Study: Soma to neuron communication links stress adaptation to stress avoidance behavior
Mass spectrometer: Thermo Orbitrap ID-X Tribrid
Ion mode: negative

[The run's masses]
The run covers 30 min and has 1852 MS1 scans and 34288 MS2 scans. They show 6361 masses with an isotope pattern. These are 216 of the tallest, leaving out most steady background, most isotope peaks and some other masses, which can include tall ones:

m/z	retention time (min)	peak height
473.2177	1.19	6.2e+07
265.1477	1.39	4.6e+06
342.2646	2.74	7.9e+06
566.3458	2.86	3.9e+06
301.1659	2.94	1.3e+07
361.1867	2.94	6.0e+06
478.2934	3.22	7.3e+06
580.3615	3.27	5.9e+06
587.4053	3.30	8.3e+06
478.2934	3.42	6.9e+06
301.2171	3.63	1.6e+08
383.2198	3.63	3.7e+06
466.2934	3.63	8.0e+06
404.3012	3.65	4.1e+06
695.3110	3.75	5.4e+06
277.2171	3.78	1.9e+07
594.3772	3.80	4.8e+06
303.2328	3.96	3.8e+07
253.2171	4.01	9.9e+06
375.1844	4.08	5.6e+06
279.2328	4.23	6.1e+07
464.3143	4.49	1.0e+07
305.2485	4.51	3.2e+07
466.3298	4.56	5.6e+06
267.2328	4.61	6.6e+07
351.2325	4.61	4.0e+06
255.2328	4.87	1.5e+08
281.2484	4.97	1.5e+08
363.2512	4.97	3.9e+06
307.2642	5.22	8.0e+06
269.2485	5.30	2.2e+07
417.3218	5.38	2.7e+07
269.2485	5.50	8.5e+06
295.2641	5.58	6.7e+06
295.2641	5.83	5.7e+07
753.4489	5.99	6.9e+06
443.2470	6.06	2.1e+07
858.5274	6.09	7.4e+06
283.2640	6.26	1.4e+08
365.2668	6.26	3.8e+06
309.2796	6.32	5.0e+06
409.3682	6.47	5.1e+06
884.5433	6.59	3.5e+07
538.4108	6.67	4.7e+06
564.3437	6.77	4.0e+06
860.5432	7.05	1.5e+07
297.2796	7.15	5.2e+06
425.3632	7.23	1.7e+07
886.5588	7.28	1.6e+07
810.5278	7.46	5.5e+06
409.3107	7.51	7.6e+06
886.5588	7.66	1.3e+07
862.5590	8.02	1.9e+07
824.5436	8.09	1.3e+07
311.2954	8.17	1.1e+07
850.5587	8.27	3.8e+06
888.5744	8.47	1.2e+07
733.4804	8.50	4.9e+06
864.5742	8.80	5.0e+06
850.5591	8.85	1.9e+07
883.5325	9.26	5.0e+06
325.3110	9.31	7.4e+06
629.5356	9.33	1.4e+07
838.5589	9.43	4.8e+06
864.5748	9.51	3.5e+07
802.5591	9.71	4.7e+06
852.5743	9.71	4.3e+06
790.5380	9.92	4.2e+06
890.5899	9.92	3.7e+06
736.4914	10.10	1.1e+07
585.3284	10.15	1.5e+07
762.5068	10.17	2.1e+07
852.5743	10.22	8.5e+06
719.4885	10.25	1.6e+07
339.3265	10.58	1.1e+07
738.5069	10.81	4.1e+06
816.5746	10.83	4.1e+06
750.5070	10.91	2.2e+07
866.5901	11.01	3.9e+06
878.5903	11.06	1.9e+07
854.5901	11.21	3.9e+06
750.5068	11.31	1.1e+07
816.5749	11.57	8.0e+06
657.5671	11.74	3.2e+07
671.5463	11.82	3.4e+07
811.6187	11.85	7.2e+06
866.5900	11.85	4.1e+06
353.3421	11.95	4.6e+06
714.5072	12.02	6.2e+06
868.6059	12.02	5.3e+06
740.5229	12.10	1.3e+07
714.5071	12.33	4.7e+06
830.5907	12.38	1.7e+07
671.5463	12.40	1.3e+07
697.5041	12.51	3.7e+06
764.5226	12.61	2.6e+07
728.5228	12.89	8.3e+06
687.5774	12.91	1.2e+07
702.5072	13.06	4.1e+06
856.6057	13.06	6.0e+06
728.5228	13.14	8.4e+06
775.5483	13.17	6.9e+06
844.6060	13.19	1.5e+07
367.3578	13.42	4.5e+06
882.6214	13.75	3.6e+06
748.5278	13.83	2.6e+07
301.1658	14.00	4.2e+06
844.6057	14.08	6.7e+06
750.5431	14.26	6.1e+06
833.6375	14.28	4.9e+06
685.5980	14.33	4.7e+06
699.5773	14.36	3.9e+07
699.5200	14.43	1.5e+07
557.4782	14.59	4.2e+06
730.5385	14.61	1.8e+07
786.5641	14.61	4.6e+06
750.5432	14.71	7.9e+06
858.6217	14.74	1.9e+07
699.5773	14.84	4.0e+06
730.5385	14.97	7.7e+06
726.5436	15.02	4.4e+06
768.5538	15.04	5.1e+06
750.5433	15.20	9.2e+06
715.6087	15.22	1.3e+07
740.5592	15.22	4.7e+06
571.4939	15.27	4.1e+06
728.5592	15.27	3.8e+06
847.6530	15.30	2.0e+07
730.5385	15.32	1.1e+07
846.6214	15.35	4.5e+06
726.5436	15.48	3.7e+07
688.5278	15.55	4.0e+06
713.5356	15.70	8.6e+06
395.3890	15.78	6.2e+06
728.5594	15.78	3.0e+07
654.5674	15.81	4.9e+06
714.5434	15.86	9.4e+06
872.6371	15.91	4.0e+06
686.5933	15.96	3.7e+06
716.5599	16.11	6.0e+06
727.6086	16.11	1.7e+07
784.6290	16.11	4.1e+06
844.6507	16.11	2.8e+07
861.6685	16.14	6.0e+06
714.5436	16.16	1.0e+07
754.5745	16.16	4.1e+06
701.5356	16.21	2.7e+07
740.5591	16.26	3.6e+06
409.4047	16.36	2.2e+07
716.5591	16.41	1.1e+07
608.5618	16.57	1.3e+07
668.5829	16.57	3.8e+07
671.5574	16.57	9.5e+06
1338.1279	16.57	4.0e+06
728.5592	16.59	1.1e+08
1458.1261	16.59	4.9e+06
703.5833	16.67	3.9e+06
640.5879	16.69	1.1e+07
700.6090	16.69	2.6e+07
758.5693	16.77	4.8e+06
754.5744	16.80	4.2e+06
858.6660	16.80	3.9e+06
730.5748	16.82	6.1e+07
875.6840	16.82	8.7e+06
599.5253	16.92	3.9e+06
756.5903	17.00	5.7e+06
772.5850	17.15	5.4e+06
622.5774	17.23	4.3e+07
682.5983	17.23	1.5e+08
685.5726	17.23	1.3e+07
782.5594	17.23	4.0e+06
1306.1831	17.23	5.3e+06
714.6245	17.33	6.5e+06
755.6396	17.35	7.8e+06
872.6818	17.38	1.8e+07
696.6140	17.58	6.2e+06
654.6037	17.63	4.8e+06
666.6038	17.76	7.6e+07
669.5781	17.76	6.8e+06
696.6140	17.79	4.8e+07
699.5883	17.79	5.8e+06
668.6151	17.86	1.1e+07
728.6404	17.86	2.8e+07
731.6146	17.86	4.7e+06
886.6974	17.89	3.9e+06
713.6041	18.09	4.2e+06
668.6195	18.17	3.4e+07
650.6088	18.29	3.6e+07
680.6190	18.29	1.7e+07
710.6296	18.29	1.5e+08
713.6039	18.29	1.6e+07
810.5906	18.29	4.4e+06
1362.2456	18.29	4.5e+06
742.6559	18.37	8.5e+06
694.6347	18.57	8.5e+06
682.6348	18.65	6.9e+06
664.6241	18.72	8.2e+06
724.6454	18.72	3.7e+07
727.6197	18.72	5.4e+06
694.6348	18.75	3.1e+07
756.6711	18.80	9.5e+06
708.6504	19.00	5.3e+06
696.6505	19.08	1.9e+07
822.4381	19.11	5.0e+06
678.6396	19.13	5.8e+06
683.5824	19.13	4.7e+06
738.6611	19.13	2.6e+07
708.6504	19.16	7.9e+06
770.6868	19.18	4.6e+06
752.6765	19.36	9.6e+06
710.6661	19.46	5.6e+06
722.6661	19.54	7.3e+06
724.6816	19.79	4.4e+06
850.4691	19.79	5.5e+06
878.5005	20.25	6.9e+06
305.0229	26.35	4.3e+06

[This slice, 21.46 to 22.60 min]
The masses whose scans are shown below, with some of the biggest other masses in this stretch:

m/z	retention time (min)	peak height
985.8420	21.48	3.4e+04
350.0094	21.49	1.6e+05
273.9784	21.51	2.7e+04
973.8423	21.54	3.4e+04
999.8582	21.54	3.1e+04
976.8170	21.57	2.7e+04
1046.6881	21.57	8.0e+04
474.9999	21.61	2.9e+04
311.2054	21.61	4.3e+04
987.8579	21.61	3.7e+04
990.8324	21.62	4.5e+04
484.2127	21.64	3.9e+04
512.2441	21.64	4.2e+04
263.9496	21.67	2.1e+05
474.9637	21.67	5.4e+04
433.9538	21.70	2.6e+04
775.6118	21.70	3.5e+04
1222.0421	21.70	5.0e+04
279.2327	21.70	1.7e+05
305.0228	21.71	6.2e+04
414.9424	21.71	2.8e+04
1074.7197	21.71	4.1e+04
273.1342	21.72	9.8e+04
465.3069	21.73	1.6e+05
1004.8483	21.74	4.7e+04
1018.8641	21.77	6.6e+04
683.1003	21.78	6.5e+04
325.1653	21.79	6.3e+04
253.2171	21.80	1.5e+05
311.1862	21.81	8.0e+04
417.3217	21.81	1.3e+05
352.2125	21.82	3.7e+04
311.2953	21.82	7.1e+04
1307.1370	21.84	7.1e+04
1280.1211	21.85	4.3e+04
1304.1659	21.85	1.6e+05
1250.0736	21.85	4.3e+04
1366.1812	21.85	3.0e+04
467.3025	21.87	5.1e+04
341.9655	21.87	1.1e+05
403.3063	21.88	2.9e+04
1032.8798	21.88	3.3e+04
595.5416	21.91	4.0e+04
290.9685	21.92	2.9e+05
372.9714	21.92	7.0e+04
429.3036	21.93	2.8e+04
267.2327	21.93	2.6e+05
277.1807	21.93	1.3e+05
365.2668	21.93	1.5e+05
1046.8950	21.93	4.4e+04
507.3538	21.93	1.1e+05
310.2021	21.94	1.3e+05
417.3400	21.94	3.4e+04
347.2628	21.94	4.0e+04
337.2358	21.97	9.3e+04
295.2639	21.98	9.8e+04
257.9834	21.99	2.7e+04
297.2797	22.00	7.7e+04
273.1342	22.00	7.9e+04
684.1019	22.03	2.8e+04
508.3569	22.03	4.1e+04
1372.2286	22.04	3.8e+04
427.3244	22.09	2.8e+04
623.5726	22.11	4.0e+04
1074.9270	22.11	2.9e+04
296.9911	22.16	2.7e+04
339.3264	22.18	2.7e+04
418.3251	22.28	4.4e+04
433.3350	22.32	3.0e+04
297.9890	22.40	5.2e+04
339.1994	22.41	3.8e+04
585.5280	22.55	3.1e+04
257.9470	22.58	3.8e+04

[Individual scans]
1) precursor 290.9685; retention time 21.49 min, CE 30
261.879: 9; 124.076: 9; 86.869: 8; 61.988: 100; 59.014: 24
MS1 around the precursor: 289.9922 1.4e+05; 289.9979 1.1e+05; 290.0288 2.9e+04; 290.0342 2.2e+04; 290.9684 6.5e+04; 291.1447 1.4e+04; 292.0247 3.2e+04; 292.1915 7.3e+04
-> Ranked ion formulas (unconfirmed): C9H2F3N2O4S-, score 0.98. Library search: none.

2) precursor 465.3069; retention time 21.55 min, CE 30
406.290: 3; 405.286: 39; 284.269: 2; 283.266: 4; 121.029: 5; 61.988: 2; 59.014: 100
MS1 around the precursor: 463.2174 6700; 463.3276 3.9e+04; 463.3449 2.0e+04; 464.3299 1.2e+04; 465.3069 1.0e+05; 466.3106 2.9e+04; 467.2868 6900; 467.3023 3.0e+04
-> Precursor loses C2H4O2 to 405.286. Ranked ion formulas (unconfirmed): C23H45O9-, score 0.36; C24H49O4S2-, score 0.12. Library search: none.

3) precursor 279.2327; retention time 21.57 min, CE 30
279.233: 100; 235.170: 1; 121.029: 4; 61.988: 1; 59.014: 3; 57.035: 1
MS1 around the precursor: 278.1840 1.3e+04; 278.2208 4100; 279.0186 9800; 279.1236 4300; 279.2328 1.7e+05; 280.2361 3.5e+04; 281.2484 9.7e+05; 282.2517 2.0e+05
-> Composition C18H31O2-; not identified further.

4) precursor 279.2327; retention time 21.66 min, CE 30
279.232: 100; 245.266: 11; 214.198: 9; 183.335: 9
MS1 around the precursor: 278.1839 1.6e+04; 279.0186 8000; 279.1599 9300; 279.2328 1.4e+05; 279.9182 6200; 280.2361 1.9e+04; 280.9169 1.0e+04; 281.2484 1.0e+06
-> Composition C18H31O2-; not identified further. This scan alone may not settle the call.

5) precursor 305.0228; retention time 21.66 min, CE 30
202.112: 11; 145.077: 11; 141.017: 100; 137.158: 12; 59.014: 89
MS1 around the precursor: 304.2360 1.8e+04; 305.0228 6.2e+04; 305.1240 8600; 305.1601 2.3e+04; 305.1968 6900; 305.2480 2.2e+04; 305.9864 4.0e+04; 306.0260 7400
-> Probably not a sample metabolite as such: salt cluster ion, C8H12O8Na3-. This scan alone may not settle the call. (p = 0.95) The spectrum may be mixed.

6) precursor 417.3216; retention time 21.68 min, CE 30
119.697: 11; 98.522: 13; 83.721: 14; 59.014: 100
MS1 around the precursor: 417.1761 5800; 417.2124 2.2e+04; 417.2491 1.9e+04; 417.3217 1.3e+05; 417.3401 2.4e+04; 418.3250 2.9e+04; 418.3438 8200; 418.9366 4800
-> Composition C23H45O6-; not identified further. This scan alone may not settle the call. (p = 0.95).
Peak formulas, by exact mass:
- 59.014 C2H3O2-

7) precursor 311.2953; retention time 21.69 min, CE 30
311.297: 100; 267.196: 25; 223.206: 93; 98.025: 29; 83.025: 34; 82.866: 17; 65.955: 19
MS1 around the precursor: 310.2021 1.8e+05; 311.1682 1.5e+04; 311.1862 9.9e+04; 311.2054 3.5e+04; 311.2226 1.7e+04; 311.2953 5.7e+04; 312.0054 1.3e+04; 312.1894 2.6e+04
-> Likely formula C20H40O2 ([M-H]-, ion C20H39O2-). The spectrum may be mixed.

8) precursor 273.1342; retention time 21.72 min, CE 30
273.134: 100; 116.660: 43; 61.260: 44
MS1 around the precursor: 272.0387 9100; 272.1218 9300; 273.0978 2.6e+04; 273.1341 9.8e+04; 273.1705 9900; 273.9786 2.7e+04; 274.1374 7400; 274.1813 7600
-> Best ion formula, uncertain: C13H21O6-. This scan alone may not settle the call.

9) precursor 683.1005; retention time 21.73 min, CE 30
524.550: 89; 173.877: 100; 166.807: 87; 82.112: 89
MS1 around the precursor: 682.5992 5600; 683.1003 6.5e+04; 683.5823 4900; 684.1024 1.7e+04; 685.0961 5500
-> Reads as inorganic or metal-containing ion. (p = 0.65)

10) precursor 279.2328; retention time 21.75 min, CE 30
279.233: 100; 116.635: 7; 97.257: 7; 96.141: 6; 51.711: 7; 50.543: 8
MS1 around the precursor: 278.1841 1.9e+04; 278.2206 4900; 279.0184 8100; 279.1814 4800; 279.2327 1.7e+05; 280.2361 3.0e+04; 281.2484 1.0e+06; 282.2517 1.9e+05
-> Composition C18H31O2-; not identified further. This scan alone may not settle the call.

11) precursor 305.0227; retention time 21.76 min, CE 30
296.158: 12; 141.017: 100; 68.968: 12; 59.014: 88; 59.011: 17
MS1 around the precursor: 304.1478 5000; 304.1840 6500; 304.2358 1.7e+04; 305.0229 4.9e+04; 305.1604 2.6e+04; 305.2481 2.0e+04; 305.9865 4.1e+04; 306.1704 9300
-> Probably not a sample metabolite as such: salt cluster ion, C8H12O8Na3-. (p = 0.96) The spectrum may be mixed.

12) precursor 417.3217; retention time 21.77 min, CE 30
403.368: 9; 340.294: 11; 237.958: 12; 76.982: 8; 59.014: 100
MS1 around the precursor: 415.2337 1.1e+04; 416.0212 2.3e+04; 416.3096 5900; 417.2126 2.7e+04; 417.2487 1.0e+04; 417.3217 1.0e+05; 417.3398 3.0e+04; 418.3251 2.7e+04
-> Best ion formula, uncertain: C23H45O6-. (p = 0.85).
Peak formulas, by exact mass:
- 59.014 C2H3O2-

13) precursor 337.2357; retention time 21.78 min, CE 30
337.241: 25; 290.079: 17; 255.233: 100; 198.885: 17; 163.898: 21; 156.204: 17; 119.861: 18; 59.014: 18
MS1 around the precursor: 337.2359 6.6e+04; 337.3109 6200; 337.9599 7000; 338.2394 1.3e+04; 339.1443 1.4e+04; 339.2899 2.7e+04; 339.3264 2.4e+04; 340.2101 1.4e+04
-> Best ion formula, uncertain: C18H34NaO4-. This ion alone may not settle the call. (p = 0.86).
Peak formulas, by exact mass:
- 59.014 C2H3O2-
- 255.233 C16H31O2- (loss of C2H3NaO2)

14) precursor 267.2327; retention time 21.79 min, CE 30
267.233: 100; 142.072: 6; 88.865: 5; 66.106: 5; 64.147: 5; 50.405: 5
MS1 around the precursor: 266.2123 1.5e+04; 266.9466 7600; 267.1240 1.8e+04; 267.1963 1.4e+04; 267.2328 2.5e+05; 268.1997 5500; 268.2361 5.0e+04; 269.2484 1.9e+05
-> Best ion formula, uncertain: C17H31O2-. This scan alone may not settle the call.

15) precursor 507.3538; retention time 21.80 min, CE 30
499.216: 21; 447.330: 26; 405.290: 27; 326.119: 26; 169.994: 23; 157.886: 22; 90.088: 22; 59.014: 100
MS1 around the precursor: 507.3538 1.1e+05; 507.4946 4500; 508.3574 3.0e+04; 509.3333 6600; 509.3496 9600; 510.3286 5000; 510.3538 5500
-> Ranked ion formulas (unconfirmed): C26H51O9-, score 0.24. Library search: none.

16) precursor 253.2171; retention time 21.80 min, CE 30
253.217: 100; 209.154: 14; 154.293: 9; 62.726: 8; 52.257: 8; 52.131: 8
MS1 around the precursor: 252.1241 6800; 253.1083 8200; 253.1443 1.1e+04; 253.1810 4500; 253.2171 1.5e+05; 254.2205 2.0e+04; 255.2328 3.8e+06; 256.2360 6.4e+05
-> Composition C16H29O2-; not identified further. This scan alone may not settle the call.

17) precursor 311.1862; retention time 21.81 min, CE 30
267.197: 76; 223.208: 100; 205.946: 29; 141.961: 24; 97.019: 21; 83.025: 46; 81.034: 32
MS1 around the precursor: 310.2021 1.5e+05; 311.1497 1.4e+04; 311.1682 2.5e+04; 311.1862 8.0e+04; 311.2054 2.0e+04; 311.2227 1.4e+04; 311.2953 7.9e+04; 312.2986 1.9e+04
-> Composition C17H27O5-; not identified further. This scan alone may not settle the call. (p = 0.93) The spectrum may be mixed.
Peak formulas, by exact mass:
- 223.208 C15H27O- (loss of C2O4)
- 267.197 C16H27O3- (loss of CO2)

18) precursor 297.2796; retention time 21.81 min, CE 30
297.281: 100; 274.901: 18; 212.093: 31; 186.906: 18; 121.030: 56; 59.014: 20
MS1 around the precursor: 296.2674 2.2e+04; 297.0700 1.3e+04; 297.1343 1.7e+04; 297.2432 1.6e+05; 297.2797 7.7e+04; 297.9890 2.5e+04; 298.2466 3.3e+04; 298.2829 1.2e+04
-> Best ion formula, uncertain: C19H37O2-. The spectrum may be mixed.

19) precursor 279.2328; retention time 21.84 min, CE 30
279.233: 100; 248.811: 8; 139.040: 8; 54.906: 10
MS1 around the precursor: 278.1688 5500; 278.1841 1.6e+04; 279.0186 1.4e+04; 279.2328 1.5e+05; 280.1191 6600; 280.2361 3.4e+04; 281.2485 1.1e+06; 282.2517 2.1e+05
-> Composition C18H31O2-; not identified further. This scan alone may not settle the call.

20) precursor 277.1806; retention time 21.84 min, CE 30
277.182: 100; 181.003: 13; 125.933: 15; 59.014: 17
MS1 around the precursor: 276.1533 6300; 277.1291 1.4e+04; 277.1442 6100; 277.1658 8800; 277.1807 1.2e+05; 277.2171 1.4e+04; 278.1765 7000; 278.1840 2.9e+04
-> Best ion formula, uncertain: C17H25O3-.

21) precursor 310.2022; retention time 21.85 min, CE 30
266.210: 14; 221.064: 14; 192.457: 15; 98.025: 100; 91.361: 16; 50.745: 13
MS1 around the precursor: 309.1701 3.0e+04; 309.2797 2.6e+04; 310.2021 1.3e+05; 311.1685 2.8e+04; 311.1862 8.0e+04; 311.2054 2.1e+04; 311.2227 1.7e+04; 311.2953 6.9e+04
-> Best ion formula, uncertain: C17H28NO4-. (p = 0.76).
Peak formulas, by exact mass:
- 98.025 C4H4NO2-

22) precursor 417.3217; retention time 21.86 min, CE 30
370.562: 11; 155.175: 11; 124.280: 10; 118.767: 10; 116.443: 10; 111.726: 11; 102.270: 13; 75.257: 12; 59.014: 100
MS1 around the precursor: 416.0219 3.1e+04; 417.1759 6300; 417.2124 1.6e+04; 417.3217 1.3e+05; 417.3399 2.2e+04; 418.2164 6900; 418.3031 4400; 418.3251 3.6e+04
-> Composition C23H45O6-; not identified further. This scan alone may not settle the call. (p = 0.95).
Peak formulas, by exact mass:
- 59.014 C2H3O2-

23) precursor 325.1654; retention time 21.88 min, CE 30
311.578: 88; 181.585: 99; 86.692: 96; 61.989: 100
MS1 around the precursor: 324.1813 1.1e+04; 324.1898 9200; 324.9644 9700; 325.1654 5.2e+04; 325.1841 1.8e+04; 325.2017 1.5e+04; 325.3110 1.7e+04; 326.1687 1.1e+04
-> Best ion formula, uncertain: C17H25O6-. This scan alone may not settle the call. Some main peaks are unassigned, so the spectrum may be mixed. The spectrum may be mixed.

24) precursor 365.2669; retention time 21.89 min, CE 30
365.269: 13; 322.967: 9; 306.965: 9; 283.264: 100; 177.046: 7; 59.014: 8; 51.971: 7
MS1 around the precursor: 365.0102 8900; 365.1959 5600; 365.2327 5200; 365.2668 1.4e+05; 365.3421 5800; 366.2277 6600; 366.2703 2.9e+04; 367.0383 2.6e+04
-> Best ion formula, uncertain: C20H38NaO4-. This ion alone may not settle the call. (p = 0.86).
Peak formulas, by exact mass:
- 59.014 C2H3O2-
- 283.264 C18H35O2- (loss of C2H3NaO2)
- 365.269 C20H38NaO4- precursor

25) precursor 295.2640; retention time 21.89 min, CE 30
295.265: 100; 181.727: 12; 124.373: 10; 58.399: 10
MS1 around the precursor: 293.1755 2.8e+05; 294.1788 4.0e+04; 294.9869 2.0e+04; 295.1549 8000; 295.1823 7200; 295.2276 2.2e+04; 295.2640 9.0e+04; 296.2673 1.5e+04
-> Best ion formula, uncertain: C19H35O2-. This scan alone may not settle the call.

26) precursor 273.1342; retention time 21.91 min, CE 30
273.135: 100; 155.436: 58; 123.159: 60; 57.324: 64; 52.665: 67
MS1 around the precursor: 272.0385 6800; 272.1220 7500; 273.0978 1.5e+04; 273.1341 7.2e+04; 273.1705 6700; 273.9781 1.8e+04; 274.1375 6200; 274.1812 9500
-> Best ion formula, uncertain: C13H21O6-. This scan alone may not settle the call. Some main peaks are unassigned, so the spectrum may be mixed.

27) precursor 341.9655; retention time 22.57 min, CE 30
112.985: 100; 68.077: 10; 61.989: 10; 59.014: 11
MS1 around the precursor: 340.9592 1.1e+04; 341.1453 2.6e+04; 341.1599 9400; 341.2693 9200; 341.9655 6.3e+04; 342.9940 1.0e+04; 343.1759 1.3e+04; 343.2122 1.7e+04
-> Reads as inorganic or metal-containing ion. This scan alone may not settle the call. (p = 0.78)

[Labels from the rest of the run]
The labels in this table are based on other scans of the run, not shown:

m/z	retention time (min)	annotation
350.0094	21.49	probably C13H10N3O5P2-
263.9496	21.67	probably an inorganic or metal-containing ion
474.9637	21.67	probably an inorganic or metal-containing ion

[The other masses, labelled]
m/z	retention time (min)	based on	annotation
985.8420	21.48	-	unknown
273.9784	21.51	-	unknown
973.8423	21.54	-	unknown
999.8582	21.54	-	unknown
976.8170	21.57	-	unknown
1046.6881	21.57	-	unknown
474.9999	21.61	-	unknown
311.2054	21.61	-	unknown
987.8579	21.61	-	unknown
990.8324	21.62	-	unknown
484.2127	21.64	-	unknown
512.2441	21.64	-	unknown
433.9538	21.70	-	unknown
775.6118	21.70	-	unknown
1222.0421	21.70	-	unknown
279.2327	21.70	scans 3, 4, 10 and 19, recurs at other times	probably C18H31O2- (perhaps background, or a peak's tail)
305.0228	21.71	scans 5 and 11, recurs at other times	probably a salt cluster ion (perhaps background, or a peak's tail)
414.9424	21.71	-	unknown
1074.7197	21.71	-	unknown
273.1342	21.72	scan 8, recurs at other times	tentatively C13H21O6- (perhaps background, or a peak's tail)
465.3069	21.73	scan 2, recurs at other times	unknown (perhaps background, or a peak's tail)
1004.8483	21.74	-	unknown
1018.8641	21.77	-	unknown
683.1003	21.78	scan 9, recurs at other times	probably an inorganic or metal-containing ion (perhaps background, or a peak's tail)
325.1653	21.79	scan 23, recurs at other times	tentatively C17H25O6- (the spectrum may be mixed) (perhaps background, or a peak's tail)
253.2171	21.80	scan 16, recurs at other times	probably C16H29O2- (perhaps background, or a peak's tail)
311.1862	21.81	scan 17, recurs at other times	probably C17H27O5- (the spectrum may be mixed) (perhaps background, or a peak's tail)
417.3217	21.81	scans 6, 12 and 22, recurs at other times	probably C23H45O6- (perhaps background, or a peak's tail)
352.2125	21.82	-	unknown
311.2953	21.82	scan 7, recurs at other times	probably C20H40O2 [M-H]- (the spectrum may be mixed) (perhaps background, or a peak's tail)
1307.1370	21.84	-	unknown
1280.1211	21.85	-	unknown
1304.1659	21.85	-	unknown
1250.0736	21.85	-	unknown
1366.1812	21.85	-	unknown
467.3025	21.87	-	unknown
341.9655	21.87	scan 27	probably an inorganic or metal-containing ion
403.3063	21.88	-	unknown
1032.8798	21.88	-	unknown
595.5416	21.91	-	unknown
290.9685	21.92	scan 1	unknown
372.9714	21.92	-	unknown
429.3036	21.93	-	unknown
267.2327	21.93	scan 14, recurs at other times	tentatively C17H31O2- (perhaps background, or a peak's tail)
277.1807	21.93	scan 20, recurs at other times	tentatively C17H25O3- (perhaps background, or a peak's tail)
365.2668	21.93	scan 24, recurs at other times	tentatively C20H38NaO4- (perhaps background, or a peak's tail)
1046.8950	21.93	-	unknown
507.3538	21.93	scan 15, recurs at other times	unknown (perhaps background, or a peak's tail)
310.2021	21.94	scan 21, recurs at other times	tentatively C17H28NO4- (perhaps background, or a peak's tail)
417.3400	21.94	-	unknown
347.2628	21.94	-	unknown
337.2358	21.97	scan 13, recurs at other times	tentatively C18H34NaO4- (perhaps background, or a peak's tail)
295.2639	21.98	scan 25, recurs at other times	tentatively C19H35O2- (perhaps background, or a peak's tail)
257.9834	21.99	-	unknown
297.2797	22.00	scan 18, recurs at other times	tentatively C19H37O2- (the spectrum may be mixed) (perhaps background, or a peak's tail)
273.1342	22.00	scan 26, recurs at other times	tentatively C13H21O6- (the spectrum may be mixed) (perhaps background, or a peak's tail)
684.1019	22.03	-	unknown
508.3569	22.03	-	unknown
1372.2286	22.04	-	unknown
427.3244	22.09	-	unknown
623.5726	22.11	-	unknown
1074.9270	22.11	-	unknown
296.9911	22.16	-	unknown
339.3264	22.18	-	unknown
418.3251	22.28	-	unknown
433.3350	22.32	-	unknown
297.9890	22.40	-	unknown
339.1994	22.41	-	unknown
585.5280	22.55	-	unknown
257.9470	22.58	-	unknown